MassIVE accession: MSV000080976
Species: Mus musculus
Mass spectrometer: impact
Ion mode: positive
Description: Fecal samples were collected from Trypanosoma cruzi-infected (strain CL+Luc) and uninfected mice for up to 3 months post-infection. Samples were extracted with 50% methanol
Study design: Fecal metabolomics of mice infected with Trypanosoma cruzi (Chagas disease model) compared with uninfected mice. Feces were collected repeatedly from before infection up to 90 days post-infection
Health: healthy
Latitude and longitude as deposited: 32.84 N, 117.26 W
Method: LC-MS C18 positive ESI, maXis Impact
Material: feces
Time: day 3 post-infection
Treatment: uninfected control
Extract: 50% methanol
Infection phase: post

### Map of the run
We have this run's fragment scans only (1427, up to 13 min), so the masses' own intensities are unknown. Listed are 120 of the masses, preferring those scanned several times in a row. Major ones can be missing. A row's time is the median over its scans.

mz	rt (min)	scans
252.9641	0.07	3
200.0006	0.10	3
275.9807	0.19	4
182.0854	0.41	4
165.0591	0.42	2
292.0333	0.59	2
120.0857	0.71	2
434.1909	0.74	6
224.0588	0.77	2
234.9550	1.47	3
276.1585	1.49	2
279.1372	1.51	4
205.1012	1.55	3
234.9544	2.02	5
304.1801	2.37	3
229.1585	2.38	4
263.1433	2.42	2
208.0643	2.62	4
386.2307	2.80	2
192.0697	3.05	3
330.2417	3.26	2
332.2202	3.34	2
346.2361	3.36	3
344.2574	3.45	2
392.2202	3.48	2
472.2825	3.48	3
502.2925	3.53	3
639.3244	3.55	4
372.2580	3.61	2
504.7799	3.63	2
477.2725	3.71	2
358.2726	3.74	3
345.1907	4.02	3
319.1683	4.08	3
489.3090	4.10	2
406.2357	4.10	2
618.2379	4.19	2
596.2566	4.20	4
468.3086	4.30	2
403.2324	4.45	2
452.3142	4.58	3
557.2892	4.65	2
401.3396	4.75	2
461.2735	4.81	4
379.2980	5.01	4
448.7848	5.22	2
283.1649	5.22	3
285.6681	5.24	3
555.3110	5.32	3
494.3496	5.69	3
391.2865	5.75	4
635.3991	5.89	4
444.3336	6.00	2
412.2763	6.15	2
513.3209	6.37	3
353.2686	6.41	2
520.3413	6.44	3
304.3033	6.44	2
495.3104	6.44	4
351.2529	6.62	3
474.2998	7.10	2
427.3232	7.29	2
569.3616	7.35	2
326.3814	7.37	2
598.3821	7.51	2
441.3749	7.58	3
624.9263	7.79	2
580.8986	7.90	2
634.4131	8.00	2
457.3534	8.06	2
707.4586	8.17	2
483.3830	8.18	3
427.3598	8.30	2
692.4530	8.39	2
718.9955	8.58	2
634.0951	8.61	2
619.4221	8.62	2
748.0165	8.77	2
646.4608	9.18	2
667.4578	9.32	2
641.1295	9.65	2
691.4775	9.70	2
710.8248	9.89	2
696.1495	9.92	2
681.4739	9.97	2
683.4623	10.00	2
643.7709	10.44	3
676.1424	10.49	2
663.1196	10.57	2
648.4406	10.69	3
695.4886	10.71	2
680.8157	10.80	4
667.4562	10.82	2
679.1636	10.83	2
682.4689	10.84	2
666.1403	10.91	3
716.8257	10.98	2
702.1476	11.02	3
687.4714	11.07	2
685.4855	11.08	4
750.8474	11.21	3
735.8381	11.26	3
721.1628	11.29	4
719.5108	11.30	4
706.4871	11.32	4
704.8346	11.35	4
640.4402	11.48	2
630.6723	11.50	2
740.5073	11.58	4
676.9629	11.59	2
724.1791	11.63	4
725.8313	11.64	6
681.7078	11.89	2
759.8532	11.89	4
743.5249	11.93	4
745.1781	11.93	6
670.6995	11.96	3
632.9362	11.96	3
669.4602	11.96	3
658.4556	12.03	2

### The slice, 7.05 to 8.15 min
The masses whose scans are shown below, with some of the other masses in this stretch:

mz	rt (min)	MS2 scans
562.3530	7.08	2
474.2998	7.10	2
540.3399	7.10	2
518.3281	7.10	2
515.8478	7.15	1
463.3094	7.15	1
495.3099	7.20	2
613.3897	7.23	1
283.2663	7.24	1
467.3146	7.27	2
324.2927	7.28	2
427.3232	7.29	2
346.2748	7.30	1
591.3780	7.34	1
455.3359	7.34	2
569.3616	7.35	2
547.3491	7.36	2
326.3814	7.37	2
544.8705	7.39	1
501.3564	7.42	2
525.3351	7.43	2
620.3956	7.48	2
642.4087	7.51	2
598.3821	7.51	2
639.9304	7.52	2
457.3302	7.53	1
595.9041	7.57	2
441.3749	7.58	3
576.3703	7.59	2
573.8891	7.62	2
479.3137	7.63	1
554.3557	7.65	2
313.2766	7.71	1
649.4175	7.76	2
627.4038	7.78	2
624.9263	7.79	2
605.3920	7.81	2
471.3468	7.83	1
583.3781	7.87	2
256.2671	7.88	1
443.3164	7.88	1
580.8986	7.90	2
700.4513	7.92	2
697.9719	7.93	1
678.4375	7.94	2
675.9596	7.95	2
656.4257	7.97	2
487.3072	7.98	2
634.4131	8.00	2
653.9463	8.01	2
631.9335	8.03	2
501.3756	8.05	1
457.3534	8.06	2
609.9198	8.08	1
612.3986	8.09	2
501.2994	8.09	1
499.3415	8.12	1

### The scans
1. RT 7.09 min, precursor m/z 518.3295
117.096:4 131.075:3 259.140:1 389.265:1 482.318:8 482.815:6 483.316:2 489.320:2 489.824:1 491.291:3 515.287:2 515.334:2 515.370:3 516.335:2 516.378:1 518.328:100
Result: Tentative composition C26H49NO7P+. This scan alone may not settle the call.

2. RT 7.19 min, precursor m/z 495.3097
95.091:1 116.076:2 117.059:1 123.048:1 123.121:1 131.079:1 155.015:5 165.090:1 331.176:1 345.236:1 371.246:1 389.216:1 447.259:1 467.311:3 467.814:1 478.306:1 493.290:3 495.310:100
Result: The ion is C24H48O8P+. This scan alone may not settle the call.

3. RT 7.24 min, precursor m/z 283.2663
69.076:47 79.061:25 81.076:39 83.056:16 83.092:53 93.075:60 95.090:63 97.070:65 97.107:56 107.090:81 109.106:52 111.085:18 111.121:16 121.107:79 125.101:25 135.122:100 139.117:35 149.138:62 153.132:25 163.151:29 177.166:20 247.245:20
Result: Tentative composition C18H35O2+. This scan alone may not settle the call. Some main peaks are unassigned, so the spectrum may be mixed.

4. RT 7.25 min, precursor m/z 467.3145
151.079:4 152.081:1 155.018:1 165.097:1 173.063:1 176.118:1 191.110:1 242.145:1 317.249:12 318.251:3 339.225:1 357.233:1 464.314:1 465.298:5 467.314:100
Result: Tentative composition C28H44NaO4+. This scan alone may not settle the call.

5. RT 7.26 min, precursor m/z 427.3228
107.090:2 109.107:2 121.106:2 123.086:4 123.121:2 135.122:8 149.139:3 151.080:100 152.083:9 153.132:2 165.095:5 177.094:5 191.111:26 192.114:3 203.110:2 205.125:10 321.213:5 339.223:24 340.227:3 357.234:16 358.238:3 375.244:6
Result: C28H43O3+; most likely C28H42O3 as [M+H]+. No structure assigned. Some main peaks are unassigned, so the spectrum may be mixed.

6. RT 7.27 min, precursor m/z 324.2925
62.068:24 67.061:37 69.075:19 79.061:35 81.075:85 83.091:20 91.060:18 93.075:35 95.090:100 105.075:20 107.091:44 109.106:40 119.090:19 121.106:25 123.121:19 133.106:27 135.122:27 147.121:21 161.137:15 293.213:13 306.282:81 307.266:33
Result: Tentative composition C20H38NO2+. This scan alone may not settle the call. Some main peaks are unassigned, so the spectrum may be mixed.

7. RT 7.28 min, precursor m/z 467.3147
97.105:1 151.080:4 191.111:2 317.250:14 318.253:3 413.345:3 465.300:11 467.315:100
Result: Tentative composition C28H44NaO4+. This scan alone may not settle the call.

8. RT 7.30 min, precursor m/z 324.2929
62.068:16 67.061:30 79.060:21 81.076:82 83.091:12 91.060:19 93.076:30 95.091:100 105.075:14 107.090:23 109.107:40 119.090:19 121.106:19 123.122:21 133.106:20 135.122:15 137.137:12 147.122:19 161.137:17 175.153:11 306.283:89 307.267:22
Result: The ion is C20H38NO2+. This scan alone may not settle the call. Some main peaks are unassigned, so the spectrum may be mixed.

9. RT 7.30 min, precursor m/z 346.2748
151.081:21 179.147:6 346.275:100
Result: Tentative composition C22H36NO2+. This scan alone may not settle the call.

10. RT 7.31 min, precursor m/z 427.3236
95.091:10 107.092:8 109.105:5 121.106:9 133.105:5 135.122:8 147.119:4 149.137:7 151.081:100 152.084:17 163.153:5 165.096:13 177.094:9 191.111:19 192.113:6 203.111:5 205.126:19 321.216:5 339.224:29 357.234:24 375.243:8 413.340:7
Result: Tentative composition C28H43O3+. Some main peaks are unassigned, so the spectrum may be mixed.

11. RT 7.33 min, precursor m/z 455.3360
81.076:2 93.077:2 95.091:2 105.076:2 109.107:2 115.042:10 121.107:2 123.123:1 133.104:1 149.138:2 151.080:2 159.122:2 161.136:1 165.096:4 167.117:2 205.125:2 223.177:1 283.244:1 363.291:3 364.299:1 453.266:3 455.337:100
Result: Tentative composition C24H48NaO6+.

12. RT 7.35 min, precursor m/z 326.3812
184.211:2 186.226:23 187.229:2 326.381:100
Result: The ion is C22H48N+. This scan alone may not settle the call.

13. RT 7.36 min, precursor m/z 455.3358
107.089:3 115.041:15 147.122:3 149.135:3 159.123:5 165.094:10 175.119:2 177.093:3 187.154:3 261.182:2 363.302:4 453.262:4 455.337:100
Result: The ion is C24H48NaO6+. This scan alone may not settle the call.

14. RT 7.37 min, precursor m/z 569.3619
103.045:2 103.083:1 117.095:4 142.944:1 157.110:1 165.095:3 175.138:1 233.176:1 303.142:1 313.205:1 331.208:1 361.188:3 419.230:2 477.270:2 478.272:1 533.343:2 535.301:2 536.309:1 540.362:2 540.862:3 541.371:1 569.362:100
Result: Losses from the precursor: CO to 541.371, 2 H2O to 533.343. No confident formula. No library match.

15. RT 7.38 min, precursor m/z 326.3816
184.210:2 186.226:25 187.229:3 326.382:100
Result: Tentative composition C22H48N+. This scan alone may not settle the call.

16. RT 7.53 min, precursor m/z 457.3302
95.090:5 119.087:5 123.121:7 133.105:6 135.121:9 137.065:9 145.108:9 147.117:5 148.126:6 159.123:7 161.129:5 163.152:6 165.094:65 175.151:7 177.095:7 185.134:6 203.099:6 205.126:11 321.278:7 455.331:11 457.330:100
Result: Tentative composition C29H45O4+. This scan alone may not settle the call.

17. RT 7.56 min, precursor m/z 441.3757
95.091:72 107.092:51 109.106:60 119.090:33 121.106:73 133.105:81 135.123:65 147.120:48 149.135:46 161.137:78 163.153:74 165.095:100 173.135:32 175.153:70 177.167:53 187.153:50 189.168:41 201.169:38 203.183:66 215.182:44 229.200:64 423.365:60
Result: The ion is C30H49O2+. This scan alone may not settle the call. Some main peaks are unassigned, so the spectrum may be mixed.

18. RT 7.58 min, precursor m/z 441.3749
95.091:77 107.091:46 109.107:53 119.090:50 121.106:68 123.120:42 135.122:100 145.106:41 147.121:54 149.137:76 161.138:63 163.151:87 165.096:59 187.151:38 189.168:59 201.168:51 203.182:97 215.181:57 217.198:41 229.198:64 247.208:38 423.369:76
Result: The ion is C30H49O2+. This scan alone may not settle the call. Some main peaks are unassigned, so the spectrum may be mixed.

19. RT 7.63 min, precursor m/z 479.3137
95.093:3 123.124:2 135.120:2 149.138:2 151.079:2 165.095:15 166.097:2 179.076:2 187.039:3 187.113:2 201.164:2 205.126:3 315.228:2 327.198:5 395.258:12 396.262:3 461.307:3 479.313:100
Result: C29H44NaO4+; most likely C29H44O4 as [M+Na]+. No structure assigned.

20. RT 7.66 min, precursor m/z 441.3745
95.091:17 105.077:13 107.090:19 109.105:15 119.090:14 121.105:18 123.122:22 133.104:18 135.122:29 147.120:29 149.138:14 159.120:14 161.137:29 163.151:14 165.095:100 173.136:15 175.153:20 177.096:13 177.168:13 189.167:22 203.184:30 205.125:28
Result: Tentative composition C30H49O2+. Some main peaks are unassigned, so the spectrum may be mixed.

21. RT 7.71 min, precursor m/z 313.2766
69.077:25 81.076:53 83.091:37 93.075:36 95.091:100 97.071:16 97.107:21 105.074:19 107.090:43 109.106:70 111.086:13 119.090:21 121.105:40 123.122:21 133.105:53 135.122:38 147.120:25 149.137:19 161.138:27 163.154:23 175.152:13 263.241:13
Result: Tentative composition C19H37O3+. This scan alone may not settle the call. Some main peaks are unassigned, so the spectrum may be mixed.

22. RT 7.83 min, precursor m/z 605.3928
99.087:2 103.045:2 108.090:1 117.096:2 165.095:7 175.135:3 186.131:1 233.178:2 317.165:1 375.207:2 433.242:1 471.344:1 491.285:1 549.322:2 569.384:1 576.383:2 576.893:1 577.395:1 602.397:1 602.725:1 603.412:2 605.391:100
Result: Losses from the precursor: CO to 577.395. No confident formula. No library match.

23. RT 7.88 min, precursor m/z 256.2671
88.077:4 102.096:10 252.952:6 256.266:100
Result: Tentative composition C16H34NO+. This scan alone may not settle the call.

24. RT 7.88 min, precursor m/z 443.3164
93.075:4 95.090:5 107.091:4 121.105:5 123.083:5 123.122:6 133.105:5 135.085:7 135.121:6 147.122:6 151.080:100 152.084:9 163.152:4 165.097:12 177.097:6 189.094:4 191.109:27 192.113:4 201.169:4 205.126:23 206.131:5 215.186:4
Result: Tentative composition C28H43O4+. This scan alone may not settle the call. Some main peaks are unassigned, so the spectrum may be mixed.

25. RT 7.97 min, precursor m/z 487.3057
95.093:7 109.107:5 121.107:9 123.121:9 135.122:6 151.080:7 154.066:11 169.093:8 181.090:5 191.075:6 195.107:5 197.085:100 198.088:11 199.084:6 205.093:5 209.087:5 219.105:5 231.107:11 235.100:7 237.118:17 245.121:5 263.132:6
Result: Tentative composition C29H43O6+. Some main peaks are unassigned, so the spectrum may be mixed.

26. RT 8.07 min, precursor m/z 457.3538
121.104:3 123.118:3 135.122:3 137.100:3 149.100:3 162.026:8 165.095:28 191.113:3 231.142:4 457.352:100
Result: Tentative composition C26H49O6+. This scan alone may not settle the call.

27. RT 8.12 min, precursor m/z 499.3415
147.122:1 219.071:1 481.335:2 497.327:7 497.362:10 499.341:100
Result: C29H48NaO5+; most likely C29H48O5 as [M+Na]+. No structure assigned.

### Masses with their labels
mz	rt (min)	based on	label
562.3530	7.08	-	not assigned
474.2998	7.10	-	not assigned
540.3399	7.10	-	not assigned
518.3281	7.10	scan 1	tentatively C26H49NO7P+
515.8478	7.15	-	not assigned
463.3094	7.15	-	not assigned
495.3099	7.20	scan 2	probably C24H48O8P+
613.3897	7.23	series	likely a PEG-type polymer or detergent, in a series 44.026 Da apart in neutral mass
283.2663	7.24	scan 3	tentatively C18H35O2+ (the spectrum may be mixed)
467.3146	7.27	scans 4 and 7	tentatively C28H44NaO4+
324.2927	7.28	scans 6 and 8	tentatively C20H38NO2+ (the spectrum may be mixed)
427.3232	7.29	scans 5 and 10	probably C28H42O3 [M+H]+ (the spectrum may be mixed)
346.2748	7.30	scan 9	tentatively C22H36NO2+
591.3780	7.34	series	likely a PEG-type polymer or detergent, in a series 44.026 Da apart in neutral mass
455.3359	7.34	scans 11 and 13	tentatively C24H48NaO6+
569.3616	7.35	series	likely a PEG-type polymer or detergent, in a series 44.026 Da apart in neutral mass
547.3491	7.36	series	likely a PEG-type polymer or detergent, in a series 44.026 Da apart in neutral mass
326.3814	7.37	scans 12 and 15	probably C22H48N+
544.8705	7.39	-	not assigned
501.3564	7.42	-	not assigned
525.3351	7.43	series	likely a PEG-type polymer or detergent, in a series 44.026 Da apart in neutral mass
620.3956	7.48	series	likely a PEG-type polymer or detergent, in a series 44.026 Da apart in neutral mass
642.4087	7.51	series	likely a PEG-type polymer or detergent, in a series 44.026 Da apart in neutral mass
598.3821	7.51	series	likely a PEG-type polymer or detergent, in a series 44.026 Da apart in neutral mass
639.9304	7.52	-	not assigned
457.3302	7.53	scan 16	tentatively C29H45O4+
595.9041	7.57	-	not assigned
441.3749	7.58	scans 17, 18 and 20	probably C30H49O2+ (the spectrum may be mixed)
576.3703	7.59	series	likely a PEG-type polymer or detergent, in a series 44.026 Da apart in neutral mass
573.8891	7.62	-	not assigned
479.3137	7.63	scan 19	probably C29H44O4 [M+Na]+
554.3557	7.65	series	likely a PEG-type polymer or detergent, in a series 44.026 Da apart in neutral mass
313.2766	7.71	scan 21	tentatively C19H37O3+ (the spectrum may be mixed)
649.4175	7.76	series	likely a PEG-type polymer or detergent, in a series 44.026 Da apart in neutral mass
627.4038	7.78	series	likely a PEG-type polymer or detergent, in a series 44.026 Da apart in neutral mass
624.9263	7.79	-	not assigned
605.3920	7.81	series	likely a PEG-type polymer or detergent, in a series 44.026 Da apart in neutral mass
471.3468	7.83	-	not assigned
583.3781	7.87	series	likely a PEG-type polymer or detergent, in a series 44.026 Da apart in neutral mass
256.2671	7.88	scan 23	tentatively C16H34NO+
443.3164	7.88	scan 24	tentatively C28H43O4+ (the spectrum may be mixed)
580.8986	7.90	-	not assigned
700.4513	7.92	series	likely a PEG-type polymer or detergent, in a series 44.026 Da apart in neutral mass
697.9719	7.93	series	likely a PEG-type polymer or detergent, in a series 44.026 Da apart in neutral mass
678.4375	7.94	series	likely a PEG-type polymer or detergent, in a series 44.026 Da apart in neutral mass
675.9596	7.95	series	likely a PEG-type polymer or detergent, in a series 44.026 Da apart in neutral mass
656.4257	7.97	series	likely a PEG-type polymer or detergent, in a series 44.026 Da apart in neutral mass
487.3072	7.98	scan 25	tentatively C29H43O6+ (the spectrum may be mixed)
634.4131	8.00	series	likely a PEG-type polymer or detergent, in a series 44.026 Da apart in neutral mass
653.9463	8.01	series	likely a PEG-type polymer or detergent, in a series 44.026 Da apart in neutral mass
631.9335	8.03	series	likely a PEG-type polymer or detergent, in a series 44.026 Da apart in neutral mass
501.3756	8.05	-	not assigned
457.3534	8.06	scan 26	tentatively C26H49O6+
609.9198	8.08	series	likely a PEG-type polymer or detergent, in a series 44.026 Da apart in neutral mass
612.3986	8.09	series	likely a PEG-type polymer or detergent, in a series 44.026 Da apart in neutral mass
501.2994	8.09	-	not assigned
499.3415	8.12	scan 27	probably C29H48O5 [M+Na]+